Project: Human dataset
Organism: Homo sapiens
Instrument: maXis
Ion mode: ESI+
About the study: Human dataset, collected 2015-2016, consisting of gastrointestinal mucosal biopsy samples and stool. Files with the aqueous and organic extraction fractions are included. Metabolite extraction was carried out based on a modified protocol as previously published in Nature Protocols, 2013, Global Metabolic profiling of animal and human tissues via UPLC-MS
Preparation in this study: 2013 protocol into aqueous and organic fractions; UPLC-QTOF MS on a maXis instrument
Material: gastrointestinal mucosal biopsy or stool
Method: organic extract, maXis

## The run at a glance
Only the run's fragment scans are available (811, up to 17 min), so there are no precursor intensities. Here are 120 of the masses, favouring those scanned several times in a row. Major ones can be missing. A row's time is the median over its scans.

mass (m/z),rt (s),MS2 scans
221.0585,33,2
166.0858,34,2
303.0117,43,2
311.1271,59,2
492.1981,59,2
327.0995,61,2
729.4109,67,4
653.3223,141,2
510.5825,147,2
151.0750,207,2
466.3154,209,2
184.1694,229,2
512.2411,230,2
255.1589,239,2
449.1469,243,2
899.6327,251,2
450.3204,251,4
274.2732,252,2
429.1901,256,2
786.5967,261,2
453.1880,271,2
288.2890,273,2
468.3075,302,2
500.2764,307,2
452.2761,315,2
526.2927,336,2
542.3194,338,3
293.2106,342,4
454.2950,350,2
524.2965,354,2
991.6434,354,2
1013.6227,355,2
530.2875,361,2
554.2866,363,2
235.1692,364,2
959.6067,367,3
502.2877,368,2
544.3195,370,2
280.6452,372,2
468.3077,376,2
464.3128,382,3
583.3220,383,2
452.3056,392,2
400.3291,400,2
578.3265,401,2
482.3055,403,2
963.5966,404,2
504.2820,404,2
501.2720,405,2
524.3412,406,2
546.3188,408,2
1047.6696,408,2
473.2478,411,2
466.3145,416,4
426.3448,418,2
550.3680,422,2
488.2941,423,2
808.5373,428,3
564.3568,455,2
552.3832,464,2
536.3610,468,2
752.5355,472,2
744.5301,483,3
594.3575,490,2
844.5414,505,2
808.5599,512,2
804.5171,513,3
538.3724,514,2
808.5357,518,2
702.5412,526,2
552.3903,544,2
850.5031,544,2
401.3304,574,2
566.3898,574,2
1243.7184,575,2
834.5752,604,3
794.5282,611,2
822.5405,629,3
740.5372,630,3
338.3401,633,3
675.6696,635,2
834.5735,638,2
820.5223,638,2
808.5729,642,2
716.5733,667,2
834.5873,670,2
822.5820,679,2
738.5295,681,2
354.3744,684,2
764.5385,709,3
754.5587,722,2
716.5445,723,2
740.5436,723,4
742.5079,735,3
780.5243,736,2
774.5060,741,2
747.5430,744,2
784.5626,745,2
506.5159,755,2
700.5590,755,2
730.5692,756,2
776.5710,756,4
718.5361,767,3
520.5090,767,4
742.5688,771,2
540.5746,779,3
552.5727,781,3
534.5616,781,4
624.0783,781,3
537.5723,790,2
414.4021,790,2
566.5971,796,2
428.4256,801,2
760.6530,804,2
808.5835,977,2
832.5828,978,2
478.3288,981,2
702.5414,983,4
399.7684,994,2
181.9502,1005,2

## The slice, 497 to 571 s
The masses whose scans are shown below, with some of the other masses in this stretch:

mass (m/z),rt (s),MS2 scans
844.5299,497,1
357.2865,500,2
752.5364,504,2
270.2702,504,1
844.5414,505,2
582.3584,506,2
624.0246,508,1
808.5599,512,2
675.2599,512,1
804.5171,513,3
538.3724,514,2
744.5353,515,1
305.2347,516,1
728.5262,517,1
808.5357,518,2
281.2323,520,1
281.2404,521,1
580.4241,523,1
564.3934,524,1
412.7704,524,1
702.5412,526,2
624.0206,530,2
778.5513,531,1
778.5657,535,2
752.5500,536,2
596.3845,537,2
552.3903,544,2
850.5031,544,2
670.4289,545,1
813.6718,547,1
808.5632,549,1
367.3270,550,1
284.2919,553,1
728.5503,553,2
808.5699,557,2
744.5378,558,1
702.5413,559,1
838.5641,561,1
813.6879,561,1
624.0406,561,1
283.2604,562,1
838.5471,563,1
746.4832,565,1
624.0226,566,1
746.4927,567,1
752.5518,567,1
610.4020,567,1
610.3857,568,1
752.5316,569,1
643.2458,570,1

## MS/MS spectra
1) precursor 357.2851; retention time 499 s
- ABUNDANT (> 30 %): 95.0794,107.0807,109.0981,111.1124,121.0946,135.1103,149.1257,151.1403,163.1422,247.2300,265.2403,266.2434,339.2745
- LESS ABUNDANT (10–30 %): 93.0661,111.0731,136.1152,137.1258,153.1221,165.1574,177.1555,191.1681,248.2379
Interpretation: Losses from the precursor: H2O to 339.2745. Fragments with one fitting formula: 107.0807 C3H11N2O2+.

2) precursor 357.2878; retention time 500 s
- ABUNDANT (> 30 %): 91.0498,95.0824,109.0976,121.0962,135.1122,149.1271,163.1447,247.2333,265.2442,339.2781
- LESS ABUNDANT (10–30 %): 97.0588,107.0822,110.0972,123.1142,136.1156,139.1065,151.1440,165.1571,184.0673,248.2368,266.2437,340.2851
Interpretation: Losses from the precursor: H2O to 339.2781. Fragments with one fitting formula: 149.1271 C6H17N2O2+, 135.1122 C5H15N2O2+, 121.0962 C4H13N2O2+.

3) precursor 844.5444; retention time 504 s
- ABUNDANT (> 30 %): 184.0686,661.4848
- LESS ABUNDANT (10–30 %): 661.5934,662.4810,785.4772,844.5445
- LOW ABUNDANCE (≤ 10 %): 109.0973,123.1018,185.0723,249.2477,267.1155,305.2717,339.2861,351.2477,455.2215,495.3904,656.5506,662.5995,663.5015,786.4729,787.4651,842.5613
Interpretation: Tentative composition C48H79NO9P+. Some main peaks are unassigned, so the spectrum may be mixed.

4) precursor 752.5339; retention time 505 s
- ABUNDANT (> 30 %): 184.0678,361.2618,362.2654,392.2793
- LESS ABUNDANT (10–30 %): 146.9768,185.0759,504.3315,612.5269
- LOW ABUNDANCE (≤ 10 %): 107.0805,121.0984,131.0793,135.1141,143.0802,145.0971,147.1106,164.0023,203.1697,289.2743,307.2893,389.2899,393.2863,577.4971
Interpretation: Fragments with one fitting formula: 107.0805 C3H11N2O2+.

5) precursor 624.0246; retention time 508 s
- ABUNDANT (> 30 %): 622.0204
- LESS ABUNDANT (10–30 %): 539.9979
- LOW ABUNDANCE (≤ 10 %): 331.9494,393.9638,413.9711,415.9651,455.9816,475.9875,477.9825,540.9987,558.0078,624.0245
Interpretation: Reads as inorganic or metal-containing ion. A better scan would help confirm this. (p = 0.63)

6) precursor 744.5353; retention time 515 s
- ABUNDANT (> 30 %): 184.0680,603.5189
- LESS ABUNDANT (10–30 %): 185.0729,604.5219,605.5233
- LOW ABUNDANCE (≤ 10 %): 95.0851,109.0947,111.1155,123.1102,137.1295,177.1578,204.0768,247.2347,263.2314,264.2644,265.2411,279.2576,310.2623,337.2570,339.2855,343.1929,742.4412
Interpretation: Losses from the precursor: C2H8NO4P to 603.5189. Fragments with one fitting formula: 95.0851 C7H11+.

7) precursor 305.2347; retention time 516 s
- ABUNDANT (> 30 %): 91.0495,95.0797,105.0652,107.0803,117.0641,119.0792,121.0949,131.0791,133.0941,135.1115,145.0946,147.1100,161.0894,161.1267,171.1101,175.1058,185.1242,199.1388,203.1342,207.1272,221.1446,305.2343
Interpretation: Fragments with one fitting formula: 105.0652 C3H9N2O2+.

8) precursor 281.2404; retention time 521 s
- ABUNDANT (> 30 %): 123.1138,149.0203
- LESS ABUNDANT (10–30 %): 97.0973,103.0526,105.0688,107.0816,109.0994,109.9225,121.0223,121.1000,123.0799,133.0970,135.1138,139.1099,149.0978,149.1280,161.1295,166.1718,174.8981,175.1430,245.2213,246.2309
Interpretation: No annotation.

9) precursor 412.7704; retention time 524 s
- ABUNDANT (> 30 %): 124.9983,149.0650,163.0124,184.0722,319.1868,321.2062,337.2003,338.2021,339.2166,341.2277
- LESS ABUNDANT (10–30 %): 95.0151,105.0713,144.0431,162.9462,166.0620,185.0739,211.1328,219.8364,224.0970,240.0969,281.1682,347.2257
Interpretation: No confident match or formula.

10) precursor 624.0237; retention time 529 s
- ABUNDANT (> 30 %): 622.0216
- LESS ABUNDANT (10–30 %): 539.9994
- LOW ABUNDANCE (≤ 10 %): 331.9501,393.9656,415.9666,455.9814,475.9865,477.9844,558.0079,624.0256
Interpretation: Reads as inorganic or metal-containing ion. (p = 0.80)

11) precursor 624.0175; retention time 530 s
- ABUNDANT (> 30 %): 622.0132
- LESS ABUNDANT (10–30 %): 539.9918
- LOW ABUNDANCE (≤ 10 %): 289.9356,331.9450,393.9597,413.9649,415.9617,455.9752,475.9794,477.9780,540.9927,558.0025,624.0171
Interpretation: Reads as inorganic or metal-containing ion. (p = 0.80)

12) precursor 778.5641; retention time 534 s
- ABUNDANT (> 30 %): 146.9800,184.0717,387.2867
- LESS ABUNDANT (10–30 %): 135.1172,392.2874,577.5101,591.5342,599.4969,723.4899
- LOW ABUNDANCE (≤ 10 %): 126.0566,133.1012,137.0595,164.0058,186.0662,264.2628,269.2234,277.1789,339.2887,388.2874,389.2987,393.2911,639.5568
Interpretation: Fragments with one fitting formula: 135.1172 C10H15+, 133.1012 C10H13+.

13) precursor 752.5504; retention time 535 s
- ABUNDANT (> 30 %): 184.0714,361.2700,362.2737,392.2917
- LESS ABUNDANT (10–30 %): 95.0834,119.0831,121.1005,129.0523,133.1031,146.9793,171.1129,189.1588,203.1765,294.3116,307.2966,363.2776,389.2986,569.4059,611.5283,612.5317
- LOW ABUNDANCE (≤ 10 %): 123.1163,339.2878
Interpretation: Losses from the precursor: C2H8NO4P to 611.5283. Fragments with one fitting formula: 123.1163 C9H15+, 121.1005 C9H13+.

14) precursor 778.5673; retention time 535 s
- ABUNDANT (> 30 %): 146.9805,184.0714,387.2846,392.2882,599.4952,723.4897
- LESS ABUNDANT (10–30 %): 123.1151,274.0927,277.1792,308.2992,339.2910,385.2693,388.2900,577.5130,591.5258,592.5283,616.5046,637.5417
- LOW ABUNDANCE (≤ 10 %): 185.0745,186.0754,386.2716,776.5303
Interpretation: No annotation.

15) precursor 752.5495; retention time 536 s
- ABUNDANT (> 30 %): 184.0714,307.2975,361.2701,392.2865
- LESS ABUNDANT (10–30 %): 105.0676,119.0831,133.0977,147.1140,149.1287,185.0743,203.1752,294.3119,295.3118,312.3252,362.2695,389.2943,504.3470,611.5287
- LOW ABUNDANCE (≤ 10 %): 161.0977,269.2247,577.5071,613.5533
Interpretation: Tentative composition C41H80NNaO7P+. Another ion of the same compound would help confirm this. (p = 0.52).
Fragment ions: 312.3252 C20H42NO+; 361.2701 C21H38NaO3+; 362.2695 C22H36NO3+; 613.5533 C39H74NaO3+ loss of C2H6NO4P

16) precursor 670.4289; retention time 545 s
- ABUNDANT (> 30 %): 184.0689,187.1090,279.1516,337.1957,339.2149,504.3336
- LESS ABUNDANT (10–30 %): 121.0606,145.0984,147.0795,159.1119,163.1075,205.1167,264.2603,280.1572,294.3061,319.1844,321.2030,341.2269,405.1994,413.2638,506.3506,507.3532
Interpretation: No annotation.

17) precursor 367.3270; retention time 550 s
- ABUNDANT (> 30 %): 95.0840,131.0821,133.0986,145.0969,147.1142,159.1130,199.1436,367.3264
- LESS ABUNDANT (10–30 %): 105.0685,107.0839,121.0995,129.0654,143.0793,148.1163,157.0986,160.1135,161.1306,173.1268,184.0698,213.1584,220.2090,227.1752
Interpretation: Fragments with one fitting formula: 129.0654 C5H9N2O2+.

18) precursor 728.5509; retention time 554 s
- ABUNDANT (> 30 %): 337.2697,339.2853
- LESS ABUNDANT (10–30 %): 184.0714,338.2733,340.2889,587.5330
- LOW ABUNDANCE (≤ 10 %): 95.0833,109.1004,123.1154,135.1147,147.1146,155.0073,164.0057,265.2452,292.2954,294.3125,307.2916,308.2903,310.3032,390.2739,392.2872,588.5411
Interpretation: Losses from the precursor: C2H8NO4P to 587.5330. Fragments with one fitting formula: 109.1004 C8H13+.

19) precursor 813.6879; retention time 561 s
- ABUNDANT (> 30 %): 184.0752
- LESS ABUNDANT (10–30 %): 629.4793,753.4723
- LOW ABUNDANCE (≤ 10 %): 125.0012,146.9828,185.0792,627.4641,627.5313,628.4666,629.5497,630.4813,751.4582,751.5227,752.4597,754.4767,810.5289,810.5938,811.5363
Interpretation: Lipid SM 42:2;O2 (C47H93N2O6P, [M+H]+); chains and positions are not fixed. (p = 0.90).
Fragment ions: 146.9828 C4H4O4P+; 628.4666 C35H67NO6P+ loss of C12H27N

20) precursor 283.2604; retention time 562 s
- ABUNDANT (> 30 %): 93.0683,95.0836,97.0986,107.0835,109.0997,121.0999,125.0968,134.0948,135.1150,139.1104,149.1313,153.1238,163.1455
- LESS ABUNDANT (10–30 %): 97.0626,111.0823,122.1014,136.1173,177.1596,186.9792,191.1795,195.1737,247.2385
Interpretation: Tentative composition C18H35O2+. A better scan would help confirm this. Some main peaks are unassigned, so the spectrum may be mixed.

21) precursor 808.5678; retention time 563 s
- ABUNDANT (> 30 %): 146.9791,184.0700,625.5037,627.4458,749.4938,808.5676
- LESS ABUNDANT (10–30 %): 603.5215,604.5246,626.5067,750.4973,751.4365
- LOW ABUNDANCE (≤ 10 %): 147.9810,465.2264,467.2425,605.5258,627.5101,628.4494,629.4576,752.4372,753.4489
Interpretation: Tentative composition C42H83NO11P+. A better scan would help confirm this. (p = 0.68).
Ranked candidates: CCCCCCCCCCCCCCCC(=O)OCC(COP(=O)([O-])OCC[N+](C)(C)C)OC(=O)CCCCCCCC1OOC(CCCCCCCC)O1 as [M+H]+ 0.28; CCCCCCCCCCCCCCCC(=O)OCC(COP(=O)(O)OCC[N+](C)(C)C)OC(=O)CCCCCCCC1OOOC1CCCCCCCC as [M]+ 0.03; not listed 0.69
Fragment ions: 146.9791 C3HNO6+•; 465.2264 C21H38O9P+; 625.5037 C37H69O7+ loss of C5H14NO4P; 749.4938 C39H74O11P+ loss of C3H9N; 808.5676 C42H83NO11P+ precursor

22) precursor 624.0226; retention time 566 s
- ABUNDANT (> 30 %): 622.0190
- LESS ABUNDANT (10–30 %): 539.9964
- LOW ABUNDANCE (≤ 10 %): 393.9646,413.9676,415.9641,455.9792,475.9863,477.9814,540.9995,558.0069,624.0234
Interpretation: Reads as inorganic or metal-containing ion. A better scan would help confirm this. (p = 0.61)

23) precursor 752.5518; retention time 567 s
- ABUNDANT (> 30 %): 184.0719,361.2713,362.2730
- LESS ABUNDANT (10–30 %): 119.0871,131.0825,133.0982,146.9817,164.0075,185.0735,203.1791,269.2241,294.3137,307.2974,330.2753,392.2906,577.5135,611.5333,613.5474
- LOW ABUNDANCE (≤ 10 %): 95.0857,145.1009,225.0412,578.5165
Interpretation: Tentative composition C43H79NO7P+. A better scan would help confirm this. (p = 0.58).
Fragment ions: 95.0857 C7H11+; 145.1009 C11H13+; 203.1791 C15H23+; 269.2241 C20H29+; 294.3137 C20H40N+; 307.2974 C21H39O+; 361.2713 C23H37O3+; 392.2906 C20H43NO4P+; 577.5135 C37H69O4+ loss of C6H10NO3P

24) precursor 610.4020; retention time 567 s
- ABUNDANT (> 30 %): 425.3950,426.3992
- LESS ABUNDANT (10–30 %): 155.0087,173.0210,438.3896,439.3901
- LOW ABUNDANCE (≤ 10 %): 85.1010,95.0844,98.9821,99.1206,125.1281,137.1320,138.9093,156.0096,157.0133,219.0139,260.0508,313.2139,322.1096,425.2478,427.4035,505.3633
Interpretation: Likely the lipid LPS 24:0 (C30H60NO9P, [M+H]+). (p = 0.80).
Fragment ions: 95.0844 C7H11+; 137.1320 C10H17+; 173.0210 C3H10O6P+; 260.0508 C6H15NO8P+; 425.3950 C27H53O3+ loss of C3H8NO6P; 505.3633 C27H54O6P+ loss of C3H7NO3

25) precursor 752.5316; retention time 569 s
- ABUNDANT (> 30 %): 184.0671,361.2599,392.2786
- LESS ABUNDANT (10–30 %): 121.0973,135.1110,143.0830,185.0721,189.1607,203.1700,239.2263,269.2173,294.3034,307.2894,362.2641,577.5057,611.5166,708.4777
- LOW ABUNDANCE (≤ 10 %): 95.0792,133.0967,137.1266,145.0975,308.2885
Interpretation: Fragments with one fitting formula: 133.0967 C5H13N2O2+.

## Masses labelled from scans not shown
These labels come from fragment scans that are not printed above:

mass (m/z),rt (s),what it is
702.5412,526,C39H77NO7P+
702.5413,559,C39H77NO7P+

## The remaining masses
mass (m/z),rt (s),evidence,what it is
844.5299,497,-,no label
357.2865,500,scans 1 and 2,no label
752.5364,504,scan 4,no label
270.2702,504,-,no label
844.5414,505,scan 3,tentatively C48H79NO9P+ (the spectrum may be mixed)
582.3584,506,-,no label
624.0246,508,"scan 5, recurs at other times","probably an inorganic or metal-containing ion (perhaps background, or a peak's tail)"
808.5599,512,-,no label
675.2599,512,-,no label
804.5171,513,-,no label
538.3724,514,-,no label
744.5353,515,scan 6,no label
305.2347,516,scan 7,no label
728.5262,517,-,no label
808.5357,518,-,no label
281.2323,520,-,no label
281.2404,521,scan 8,no label
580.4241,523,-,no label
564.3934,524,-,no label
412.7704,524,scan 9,no label
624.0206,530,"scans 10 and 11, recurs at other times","probably an inorganic or metal-containing ion (perhaps background, or a peak's tail)"
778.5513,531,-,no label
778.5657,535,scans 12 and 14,no label
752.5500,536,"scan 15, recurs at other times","tentatively C41H80NNaO7P+ (perhaps background, or a peak's tail)"
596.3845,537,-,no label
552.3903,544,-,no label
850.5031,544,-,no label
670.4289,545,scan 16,no label
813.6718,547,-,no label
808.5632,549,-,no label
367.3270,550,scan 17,no label
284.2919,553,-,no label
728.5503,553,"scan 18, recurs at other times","no label (perhaps background, or a peak's tail)"
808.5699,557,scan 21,tentatively C42H83NO11P+
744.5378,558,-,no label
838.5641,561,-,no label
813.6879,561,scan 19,"SM 42:2;O2, C47H93N2O6P [M+H]+"
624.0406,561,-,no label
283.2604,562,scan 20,tentatively C18H35O2+ (the spectrum may be mixed)
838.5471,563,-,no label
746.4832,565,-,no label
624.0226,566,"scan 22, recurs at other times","probably an inorganic or metal-containing ion (perhaps background, or a peak's tail)"
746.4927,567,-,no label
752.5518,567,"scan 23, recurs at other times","tentatively C43H79NO7P+ (perhaps background, or a peak's tail)"
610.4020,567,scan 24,"likely LPS 24:0, C30H60NO9P [M+H]+"
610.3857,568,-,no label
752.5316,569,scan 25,no label
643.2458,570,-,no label